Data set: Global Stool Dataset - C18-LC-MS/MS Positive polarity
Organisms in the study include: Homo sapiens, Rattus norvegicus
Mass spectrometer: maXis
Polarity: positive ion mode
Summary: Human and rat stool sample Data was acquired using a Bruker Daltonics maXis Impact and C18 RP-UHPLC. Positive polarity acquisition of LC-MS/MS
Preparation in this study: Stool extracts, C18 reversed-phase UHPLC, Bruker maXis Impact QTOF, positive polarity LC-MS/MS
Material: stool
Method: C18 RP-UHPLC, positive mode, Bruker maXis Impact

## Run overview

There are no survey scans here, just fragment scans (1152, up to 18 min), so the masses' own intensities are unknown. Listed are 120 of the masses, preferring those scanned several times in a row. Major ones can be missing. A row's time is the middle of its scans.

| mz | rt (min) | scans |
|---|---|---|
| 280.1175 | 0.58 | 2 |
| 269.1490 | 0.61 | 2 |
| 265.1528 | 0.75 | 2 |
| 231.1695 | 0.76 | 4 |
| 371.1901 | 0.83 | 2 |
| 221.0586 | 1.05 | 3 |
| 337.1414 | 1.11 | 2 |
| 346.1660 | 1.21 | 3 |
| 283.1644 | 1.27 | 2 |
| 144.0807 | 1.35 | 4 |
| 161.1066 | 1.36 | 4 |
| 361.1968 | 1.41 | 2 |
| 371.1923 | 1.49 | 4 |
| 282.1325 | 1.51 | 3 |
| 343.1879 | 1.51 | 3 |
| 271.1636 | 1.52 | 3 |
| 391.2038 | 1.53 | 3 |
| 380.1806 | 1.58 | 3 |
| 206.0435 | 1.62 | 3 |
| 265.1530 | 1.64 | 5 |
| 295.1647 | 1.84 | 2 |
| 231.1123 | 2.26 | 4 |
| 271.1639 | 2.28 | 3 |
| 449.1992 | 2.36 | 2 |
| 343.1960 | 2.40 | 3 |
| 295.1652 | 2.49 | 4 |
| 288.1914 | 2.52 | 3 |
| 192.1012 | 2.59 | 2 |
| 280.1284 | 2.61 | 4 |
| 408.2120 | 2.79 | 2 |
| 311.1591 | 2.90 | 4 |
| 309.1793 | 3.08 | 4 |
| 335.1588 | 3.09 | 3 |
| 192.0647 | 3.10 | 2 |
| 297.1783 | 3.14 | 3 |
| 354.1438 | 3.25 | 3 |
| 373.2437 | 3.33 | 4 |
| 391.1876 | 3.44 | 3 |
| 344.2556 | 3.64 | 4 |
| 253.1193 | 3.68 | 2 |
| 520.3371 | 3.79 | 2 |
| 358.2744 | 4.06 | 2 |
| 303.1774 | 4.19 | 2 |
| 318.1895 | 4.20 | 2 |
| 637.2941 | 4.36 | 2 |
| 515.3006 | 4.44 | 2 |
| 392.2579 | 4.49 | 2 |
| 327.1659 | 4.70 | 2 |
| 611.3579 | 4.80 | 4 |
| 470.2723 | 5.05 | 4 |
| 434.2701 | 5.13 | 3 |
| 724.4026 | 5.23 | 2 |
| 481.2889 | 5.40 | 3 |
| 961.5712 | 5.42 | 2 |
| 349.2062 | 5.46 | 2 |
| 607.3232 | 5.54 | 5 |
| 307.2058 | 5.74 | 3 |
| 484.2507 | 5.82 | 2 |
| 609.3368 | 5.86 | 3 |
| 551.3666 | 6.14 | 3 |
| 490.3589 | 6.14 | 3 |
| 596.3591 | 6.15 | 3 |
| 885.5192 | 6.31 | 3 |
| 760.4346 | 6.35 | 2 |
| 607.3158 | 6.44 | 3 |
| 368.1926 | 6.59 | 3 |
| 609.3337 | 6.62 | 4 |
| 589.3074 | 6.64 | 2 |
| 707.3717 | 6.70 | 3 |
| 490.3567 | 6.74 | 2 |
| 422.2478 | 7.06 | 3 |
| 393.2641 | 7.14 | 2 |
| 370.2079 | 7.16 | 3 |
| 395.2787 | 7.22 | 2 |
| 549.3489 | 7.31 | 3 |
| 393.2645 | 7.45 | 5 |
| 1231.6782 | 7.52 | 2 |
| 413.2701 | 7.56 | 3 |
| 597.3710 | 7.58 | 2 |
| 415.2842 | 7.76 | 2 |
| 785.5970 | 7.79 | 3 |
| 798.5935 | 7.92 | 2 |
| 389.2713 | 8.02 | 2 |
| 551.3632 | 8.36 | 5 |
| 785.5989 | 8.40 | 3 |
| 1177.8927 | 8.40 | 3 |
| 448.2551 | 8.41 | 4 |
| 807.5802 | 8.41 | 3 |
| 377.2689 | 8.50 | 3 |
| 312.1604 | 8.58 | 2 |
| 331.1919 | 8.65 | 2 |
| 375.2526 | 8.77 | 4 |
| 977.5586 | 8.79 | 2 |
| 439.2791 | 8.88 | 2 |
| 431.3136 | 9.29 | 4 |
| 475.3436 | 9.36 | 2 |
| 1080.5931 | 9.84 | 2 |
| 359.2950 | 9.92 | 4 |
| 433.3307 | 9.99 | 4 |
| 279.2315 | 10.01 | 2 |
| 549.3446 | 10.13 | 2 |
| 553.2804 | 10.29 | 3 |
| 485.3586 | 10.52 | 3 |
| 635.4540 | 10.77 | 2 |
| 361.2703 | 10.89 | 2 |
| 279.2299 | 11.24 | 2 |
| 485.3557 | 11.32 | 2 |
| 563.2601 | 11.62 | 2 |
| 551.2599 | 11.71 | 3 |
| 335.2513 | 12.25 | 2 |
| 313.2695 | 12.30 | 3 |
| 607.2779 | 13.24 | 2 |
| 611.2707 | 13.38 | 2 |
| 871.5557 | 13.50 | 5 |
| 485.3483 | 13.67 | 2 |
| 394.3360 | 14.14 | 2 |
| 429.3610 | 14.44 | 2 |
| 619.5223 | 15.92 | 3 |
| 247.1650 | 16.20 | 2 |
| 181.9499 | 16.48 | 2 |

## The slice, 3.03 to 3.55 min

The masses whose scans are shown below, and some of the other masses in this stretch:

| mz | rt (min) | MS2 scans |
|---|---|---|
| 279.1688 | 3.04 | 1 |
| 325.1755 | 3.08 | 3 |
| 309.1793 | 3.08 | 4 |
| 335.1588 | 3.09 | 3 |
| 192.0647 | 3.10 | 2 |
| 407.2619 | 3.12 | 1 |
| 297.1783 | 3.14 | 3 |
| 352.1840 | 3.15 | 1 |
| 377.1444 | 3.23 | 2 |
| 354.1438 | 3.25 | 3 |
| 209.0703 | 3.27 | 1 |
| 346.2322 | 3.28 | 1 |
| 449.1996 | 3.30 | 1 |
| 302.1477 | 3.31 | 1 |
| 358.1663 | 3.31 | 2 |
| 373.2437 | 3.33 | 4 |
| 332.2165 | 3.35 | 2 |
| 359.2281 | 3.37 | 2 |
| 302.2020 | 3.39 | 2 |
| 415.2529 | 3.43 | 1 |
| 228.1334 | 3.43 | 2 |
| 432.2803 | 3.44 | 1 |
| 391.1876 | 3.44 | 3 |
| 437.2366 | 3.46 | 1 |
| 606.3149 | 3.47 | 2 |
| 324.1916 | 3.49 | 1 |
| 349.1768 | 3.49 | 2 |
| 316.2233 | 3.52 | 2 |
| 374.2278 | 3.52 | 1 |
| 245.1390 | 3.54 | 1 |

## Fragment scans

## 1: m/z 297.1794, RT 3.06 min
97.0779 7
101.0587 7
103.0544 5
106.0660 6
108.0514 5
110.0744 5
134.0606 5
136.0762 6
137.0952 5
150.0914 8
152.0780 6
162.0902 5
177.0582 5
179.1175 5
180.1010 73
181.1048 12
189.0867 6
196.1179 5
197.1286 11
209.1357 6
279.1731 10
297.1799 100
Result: Fragments with one fitting formula: 106.0660 C7H8N+, 103.0544 C8H7+.

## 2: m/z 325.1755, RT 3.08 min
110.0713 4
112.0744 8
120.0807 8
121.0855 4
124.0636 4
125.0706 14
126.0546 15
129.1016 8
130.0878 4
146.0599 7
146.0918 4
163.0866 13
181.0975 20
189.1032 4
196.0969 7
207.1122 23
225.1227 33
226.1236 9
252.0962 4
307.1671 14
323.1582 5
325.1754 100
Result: Ion formula probably C16H25N2O5+. This scan alone may not settle the call.
Ranked candidates for C16H24N2O5 [M+H]+: Z-DAP(BOC)-OL, CC(C)(C)OC(=O)NCC(CO)NC(=O)OCc1ccccc1 0.05 | CC(C)(C)OC(=O)NC(CO)CNC(=O)OCc1ccccc1 0.03 | CC(C)(C)OC(=O)N1C(=O)CCC2(CNCC3(CC3)OC2)C1=O 0.03 | other 0.89
Assigned peaks: 120.0807 = C8H10N+ | 125.0706 = C6H9N2O+ | 126.0546 = C6H8NO2+ | 129.1016 = C6H13N2O+ | 130.0878 = C6H12NO2+ | 146.0599 = C9H8NO+ | 163.0866 = C9H11N2O+ | 181.0975 = C9H13N2O2+ | 189.1032 = C11H13N2O+ | 196.0969 = C10H14NO3+ | 207.1122 = C11H15N2O2+ | 225.1227 = C11H17N2O3+ | 307.1671 = C16H23N2O4+ (loss of H2O) | 325.1754 = C16H25N2O5+ (precursor)

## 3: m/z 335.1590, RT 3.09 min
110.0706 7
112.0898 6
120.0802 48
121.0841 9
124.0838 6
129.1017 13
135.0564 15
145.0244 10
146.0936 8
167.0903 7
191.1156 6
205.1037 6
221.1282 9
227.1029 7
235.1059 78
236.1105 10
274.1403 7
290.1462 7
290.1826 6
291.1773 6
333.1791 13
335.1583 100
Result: Ion formula probably C17H23N2O5+. This scan alone may not settle the call.

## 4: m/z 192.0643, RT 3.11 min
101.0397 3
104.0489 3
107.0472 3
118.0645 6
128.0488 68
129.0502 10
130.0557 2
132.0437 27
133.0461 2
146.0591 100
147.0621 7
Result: [M+H]+ of C10H9NO3, probably (2-oxo-2,3-dihydro-1H-indol-3-yl)acetic acid, O=C(O)CC1C(O)=Nc2ccccc21.
Ranked candidates for C10H9NO3 [M+H]+: (2-oxo-2,3-dihydro-1H-indol-3-yl)acetic acid, O=C(O)CC1C(O)=Nc2ccccc21 0.88 | other 0.12
Assigned peaks: 118.0645 = C8H8N+ (loss of C2H2O3) | 128.0488 = C9H6N+ (loss of CH2O2 + H2O) | 132.0437 = C8H6NO+ from *C1C(O)=Nc2ccccc21 | 146.0591 = C9H8NO+ (loss of CH2O2)

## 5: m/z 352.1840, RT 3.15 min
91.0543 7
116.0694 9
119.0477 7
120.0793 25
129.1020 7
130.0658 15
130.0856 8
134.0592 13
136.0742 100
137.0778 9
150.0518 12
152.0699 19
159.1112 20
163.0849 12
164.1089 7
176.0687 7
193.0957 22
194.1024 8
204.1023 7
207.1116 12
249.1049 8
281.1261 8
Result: Fragments with one fitting formula: 130.0658 C9H8N+, 116.0694 C5H10NO2+.

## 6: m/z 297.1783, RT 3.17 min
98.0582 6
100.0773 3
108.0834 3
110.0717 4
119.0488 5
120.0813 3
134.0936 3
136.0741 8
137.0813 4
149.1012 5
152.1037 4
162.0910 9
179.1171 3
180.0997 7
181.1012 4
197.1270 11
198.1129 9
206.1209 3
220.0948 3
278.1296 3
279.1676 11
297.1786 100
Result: Neutral losses: H2O to 279.1676. Fragments with one fitting formula: 100.0773 C5H10NO+.

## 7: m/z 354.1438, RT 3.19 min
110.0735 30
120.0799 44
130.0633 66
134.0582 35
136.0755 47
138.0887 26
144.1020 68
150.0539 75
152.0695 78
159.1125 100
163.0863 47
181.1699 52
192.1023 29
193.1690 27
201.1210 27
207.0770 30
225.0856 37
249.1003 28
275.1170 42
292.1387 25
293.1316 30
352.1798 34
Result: Formula candidates: C12H25N3O7P+, score 0.11.

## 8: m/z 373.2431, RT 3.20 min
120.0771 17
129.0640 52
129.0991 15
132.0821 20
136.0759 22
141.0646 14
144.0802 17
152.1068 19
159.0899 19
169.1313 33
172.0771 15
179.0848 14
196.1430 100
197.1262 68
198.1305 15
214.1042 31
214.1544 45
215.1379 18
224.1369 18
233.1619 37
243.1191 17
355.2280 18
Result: Ion C17H33N4O5+, likely [M+H]+ of C17H32N4O5; structure open.
Assigned peaks: 120.0771 = C3H10N3O2+ | 132.0821 = C9H10N+ | 136.0759 = C8H10NO+ | 144.0802 = C10H10N+ | 152.1068 = C9H14NO+ | 172.0771 = C11H10NO+ | 179.0848 = C14H11+ | 197.1262 = C5H17N4O4+ | 214.1544 = C10H20N3O2+ | 215.1379 = C10H19N2O3+ | 233.1619 = C9H21N4O3+

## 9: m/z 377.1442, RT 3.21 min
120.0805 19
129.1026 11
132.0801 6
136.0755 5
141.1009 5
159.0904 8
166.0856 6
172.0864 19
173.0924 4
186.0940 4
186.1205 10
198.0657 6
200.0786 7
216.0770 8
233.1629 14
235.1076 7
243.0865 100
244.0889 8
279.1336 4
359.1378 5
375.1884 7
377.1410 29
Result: Tentatively Riboflavin, Cc1cc2nc3c(=O)[nH]c(=O)nc-3n(CC(O)C(O)C(O)CO)c2cc1C (C17H20N4O6, [M+H]+). This scan alone may not settle the call.
Ranked candidates for C17H20N4O6 [M+H]+: Riboflavin, Cc1cc2nc3c(=O)[nH]c(=O)nc-3n(CC(O)C(O)C(O)CO)c2cc1C 0.55 | Cc1cc2nc3[nH]c(=O)n(CC(O)C(O)C(O)CO)c(=O)c3nc2cc1C 0.05 | Cc1cc2nc(-c3nnco3)c(=O)n(CC(O)C(O)C(O)CO)c2cc1C 0.04 | Cc1cc2nc3c(=O)[nH]c(=O)[nH]c3nc2cc1CCC(O)C(O)C(O)CO 0.04 | other 0.32
Assigned peaks: 120.0805 = C8H10N+ | 129.1026 = C6H13N2O+ | 132.0801 = C9H10N+ | 136.0755 = C8H10NO+ | 172.0864 = C10H10N3+ | 198.0657 = C11H8N3O+ | 216.0770 = C11H10N3O2+ | 235.1076 = C12H15N2O3+ | 279.1336 = C14H19N2O4+ (loss of C3H2N2O2) | 359.1378 = C17H19N4O5+ (loss of H2O)

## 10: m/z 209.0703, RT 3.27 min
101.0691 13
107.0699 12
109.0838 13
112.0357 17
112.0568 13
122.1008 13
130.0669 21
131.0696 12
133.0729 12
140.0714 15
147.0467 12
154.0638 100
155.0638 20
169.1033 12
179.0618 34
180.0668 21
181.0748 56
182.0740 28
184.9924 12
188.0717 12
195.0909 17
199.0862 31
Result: The ion is C13H9N2O+. This scan alone may not settle the call. Some main peaks are unassigned, so the spectrum may be mixed.

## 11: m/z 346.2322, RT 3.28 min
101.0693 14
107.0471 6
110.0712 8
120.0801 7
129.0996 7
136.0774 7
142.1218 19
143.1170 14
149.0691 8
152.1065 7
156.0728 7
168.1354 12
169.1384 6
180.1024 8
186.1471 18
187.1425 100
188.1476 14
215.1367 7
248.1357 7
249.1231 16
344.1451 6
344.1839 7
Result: Ion formula probably C16H32N3O5+. This scan alone may not settle the call.

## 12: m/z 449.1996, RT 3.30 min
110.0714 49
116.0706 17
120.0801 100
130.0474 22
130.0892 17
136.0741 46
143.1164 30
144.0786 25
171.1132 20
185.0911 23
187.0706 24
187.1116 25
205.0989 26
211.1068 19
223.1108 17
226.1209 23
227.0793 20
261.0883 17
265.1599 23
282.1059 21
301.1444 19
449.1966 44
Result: Fragments with one fitting formula: 116.0706 C5H10NO2+.

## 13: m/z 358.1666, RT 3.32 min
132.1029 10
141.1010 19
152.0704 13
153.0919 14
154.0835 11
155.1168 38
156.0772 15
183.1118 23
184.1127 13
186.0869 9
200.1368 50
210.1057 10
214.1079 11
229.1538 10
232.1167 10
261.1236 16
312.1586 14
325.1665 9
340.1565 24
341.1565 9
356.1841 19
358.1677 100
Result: Ion formula probably C20H24NO5+. This scan alone may not settle the call.

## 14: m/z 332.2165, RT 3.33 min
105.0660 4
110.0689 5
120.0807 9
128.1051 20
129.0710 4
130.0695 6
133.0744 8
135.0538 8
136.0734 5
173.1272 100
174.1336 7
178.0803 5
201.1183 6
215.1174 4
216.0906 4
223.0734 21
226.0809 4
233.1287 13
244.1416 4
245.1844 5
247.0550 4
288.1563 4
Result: The ion is C15H30N3O5+. This scan alone may not settle the call.

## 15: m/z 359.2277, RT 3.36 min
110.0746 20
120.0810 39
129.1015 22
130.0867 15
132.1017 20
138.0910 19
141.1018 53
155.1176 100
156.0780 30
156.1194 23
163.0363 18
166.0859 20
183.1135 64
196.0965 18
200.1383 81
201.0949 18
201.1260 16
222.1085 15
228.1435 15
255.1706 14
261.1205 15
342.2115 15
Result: Ion formula probably C16H31N4O5+. This scan alone may not settle the call.
Assigned peaks: 120.0810 = C8H10N+ | 129.1015 = C6H13N2O+ | 130.0867 = C6H12NO2+ | 132.1017 = C6H14NO2+ | 138.0910 = C8H12NO+ | 141.1018 = C7H13N2O+ | 155.1176 = C8H15N2O+ | 156.0780 = C6H10N3O2+ | 163.0363 = C4H7N2O5+ | 166.0859 = C9H12NO2+ | 183.1135 = C9H15N2O2+ | 196.0965 = C10H14NO3+ | 200.1383 = C9H18N3O2+ | 222.1085 = C7H16N3O5+ | 255.1706 = C13H23N2O3+ | 261.1205 = C9H17N4O5+ (loss of C7H14)

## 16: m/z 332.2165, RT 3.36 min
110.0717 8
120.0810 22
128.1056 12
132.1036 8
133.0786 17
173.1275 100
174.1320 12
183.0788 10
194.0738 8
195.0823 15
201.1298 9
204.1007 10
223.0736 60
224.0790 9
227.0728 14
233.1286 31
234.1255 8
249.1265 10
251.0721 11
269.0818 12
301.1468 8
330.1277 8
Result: Ion C15H30N3O5+, likely [M+H]+ of C15H29N3O5; structure open. This scan alone may not settle the call.
Assigned peaks: 110.0717 = C5H8N3+ | 120.0810 = C8H10N+ | 132.1036 = C6H14NO2+ | 173.1275 = C8H17N2O2+ | 201.1298 = C14H17O+ | 204.1007 = C12H14NO2+ | 233.1286 = C13H17N2O2+ | 234.1255 = C12H16N3O2+

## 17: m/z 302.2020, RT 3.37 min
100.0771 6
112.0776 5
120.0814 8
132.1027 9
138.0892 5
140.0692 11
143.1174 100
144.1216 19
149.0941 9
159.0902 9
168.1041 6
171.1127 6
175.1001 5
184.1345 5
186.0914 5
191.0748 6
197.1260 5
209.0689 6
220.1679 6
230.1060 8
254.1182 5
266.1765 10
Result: Fragments with one fitting formula: 100.0771 C5H10NO+.

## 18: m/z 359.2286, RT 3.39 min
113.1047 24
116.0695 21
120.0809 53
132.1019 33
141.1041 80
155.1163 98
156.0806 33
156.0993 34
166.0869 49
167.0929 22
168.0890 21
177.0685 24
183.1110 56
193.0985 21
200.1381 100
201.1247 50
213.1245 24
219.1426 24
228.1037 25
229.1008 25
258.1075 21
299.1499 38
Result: [M+H]+ of C16H30N4O5; a weak lead is Asn-Ile-Leu, CCC(C)C(NC(=O)C(N)CC(N)=O)C(=O)NC(CC(C)C)C(=O)O or something close to it. This scan alone may not settle the call.
Assigned peaks: 120.0809 = C8H10N+ | 132.1019 = C6H14NO2+ | 141.1041 = C7H13N2O+ | 156.0806 = C11H10N+ | 166.0869 = C9H12NO2+ | 183.1110 = C4H15N4O4+ | 193.0985 = C10H13N2O2+ | 200.1381 = C9H18N3O2+ | 201.1247 = C9H17N2O3+ | 213.1245 = C10H17N2O3+ | 258.1075 = C10H16N3O5+

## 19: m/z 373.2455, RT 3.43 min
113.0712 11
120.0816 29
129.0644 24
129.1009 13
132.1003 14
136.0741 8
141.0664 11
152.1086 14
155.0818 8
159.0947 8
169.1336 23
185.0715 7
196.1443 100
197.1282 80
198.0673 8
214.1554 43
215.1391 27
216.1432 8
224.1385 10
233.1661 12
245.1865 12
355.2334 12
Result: [M+H]+ of C17H32N4O5; a weak lead is Gln-Ile-Leu, CCC(C)C(NC(=O)C(N)CCC(N)=O)C(=O)NC(CC(C)C)C(=O)O or something close to it.
Assigned peaks: 113.0712 = C5H9N2O+ | 120.0816 = C8H10N+ | 141.0664 = C6H9N2O2+ | 152.1086 = C9H14NO+ | 155.0818 = C7H11N2O2+ | 169.1336 = C9H17N2O+ | 185.0715 = C11H9N2O+ | 196.1443 = C10H18N3O+ | 197.1282 = C10H17N2O2+ | 198.0673 = C11H8N3O+ | 214.1554 = C10H20N3O2+ | 215.1391 = C10H19N2O3+ | 224.1385 = C11H18N3O2+ | 233.1661 = C14H21N2O+ | 245.1865 = C12H25N2O3+ | 355.2334 = C17H31N4O4+ (loss of H2O)

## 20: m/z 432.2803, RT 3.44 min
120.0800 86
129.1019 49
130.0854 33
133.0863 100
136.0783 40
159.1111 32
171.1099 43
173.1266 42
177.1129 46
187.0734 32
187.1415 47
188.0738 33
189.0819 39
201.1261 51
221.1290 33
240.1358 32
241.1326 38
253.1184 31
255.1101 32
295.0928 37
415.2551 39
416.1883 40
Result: Ion formula probably C18H42NO10+. This scan alone may not settle the call. Some main peaks are unassigned, so the spectrum may be mixed.

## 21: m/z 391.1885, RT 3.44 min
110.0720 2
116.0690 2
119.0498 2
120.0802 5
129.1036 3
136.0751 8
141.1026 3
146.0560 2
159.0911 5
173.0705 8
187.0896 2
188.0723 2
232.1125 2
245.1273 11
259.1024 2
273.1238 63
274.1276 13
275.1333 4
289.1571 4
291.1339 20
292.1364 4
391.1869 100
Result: Neutral losses: C6H10O4 to 245.1273. Fragments with one fitting formula: 129.1036 C6H13N2O+. Formula candidates: C20H27N2O6+, score 0.38.

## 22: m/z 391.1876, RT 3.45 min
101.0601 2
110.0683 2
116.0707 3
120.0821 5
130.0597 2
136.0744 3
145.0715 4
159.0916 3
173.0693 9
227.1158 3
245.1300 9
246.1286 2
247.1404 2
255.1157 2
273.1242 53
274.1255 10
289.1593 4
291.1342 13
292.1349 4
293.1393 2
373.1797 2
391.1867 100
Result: Neutral losses: C6H10O4 to 245.1300. Fragments with one fitting formula: 120.0821 C8H10N+, 116.0707 C5H10NO2+.

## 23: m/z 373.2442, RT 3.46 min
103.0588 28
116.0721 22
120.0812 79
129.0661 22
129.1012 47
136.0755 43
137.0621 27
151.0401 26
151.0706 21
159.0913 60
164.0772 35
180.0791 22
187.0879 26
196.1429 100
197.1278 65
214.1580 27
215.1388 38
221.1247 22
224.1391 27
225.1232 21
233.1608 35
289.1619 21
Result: Ion C17H33N4O5+, likely [M+H]+ of C17H32N4O5; structure open. This scan alone may not settle the call.
Assigned peaks: 116.0721 = C5H10NO2+ | 120.0812 = C8H10N+ | 129.0661 = C5H9N2O2+ | 129.1012 = C6H13N2O+ | 136.0755 = C8H10NO+ | 151.0401 = C8H7O3+ | 151.0706 = C4H11N2O4+ | 159.0913 = C10H11N2+ | 187.0879 = C11H11N2O+ | 197.1278 = C10H17N2O2+ | 214.1580 = C15H20N+ | 215.1388 = C10H19N2O3+ | 221.1247 = C7H17N4O4+ | 224.1391 = C11H18N3O2+ | 225.1232 = C11H17N2O3+ | 233.1608 = C9H21N4O3+

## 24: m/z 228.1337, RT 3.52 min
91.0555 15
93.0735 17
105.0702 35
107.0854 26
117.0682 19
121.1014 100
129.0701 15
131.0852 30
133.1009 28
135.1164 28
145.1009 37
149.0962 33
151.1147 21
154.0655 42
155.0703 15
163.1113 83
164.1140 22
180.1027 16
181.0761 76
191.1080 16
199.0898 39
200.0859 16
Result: Fragments with one fitting formula: 91.0555 C7H7+.

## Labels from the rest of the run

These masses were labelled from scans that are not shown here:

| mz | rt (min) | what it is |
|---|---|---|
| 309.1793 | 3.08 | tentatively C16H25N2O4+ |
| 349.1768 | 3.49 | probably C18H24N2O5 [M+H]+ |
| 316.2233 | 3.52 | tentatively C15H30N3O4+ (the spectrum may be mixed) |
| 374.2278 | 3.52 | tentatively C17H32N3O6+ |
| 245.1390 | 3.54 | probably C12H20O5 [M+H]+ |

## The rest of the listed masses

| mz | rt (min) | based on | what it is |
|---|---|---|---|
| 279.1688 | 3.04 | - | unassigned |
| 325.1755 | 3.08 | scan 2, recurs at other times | tentatively C16H25N2O5+ (perhaps background, or a peak's tail) |
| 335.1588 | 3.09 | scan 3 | tentatively C17H23N2O5+ |
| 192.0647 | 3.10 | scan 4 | likely (2-oxo-2,3-dihydro-1H-indol-3-yl)acetic acid, C10H9NO3 [M+H]+ |
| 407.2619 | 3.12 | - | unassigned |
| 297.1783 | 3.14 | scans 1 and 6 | unassigned |
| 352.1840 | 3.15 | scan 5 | unassigned |
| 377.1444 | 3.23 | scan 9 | tentatively Riboflavin, C17H20N4O6 [M+H]+ |
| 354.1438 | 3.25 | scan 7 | unassigned |
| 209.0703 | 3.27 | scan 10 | probably C13H9N2O+ (the spectrum may be mixed) |
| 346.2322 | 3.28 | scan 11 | tentatively C16H32N3O5+ |
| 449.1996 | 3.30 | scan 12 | unassigned |
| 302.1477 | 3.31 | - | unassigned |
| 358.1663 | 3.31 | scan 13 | tentatively C20H24NO5+ |
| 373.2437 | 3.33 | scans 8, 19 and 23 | tentatively Gln-Ile-Leu or an isomer, C17H32N4O5 [M+H]+ |
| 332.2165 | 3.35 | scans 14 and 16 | probably C15H29N3O5 [M+H]+ |
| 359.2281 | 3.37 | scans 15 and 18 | tentatively Asn-Ile-Leu or an isomer, C16H30N4O5 [M+H]+ |
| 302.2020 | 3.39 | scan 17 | unassigned |
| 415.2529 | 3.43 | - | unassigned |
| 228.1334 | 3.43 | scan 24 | unassigned |
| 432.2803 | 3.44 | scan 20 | tentatively C18H42NO10+ (the spectrum may be mixed) |
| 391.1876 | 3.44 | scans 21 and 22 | unassigned |
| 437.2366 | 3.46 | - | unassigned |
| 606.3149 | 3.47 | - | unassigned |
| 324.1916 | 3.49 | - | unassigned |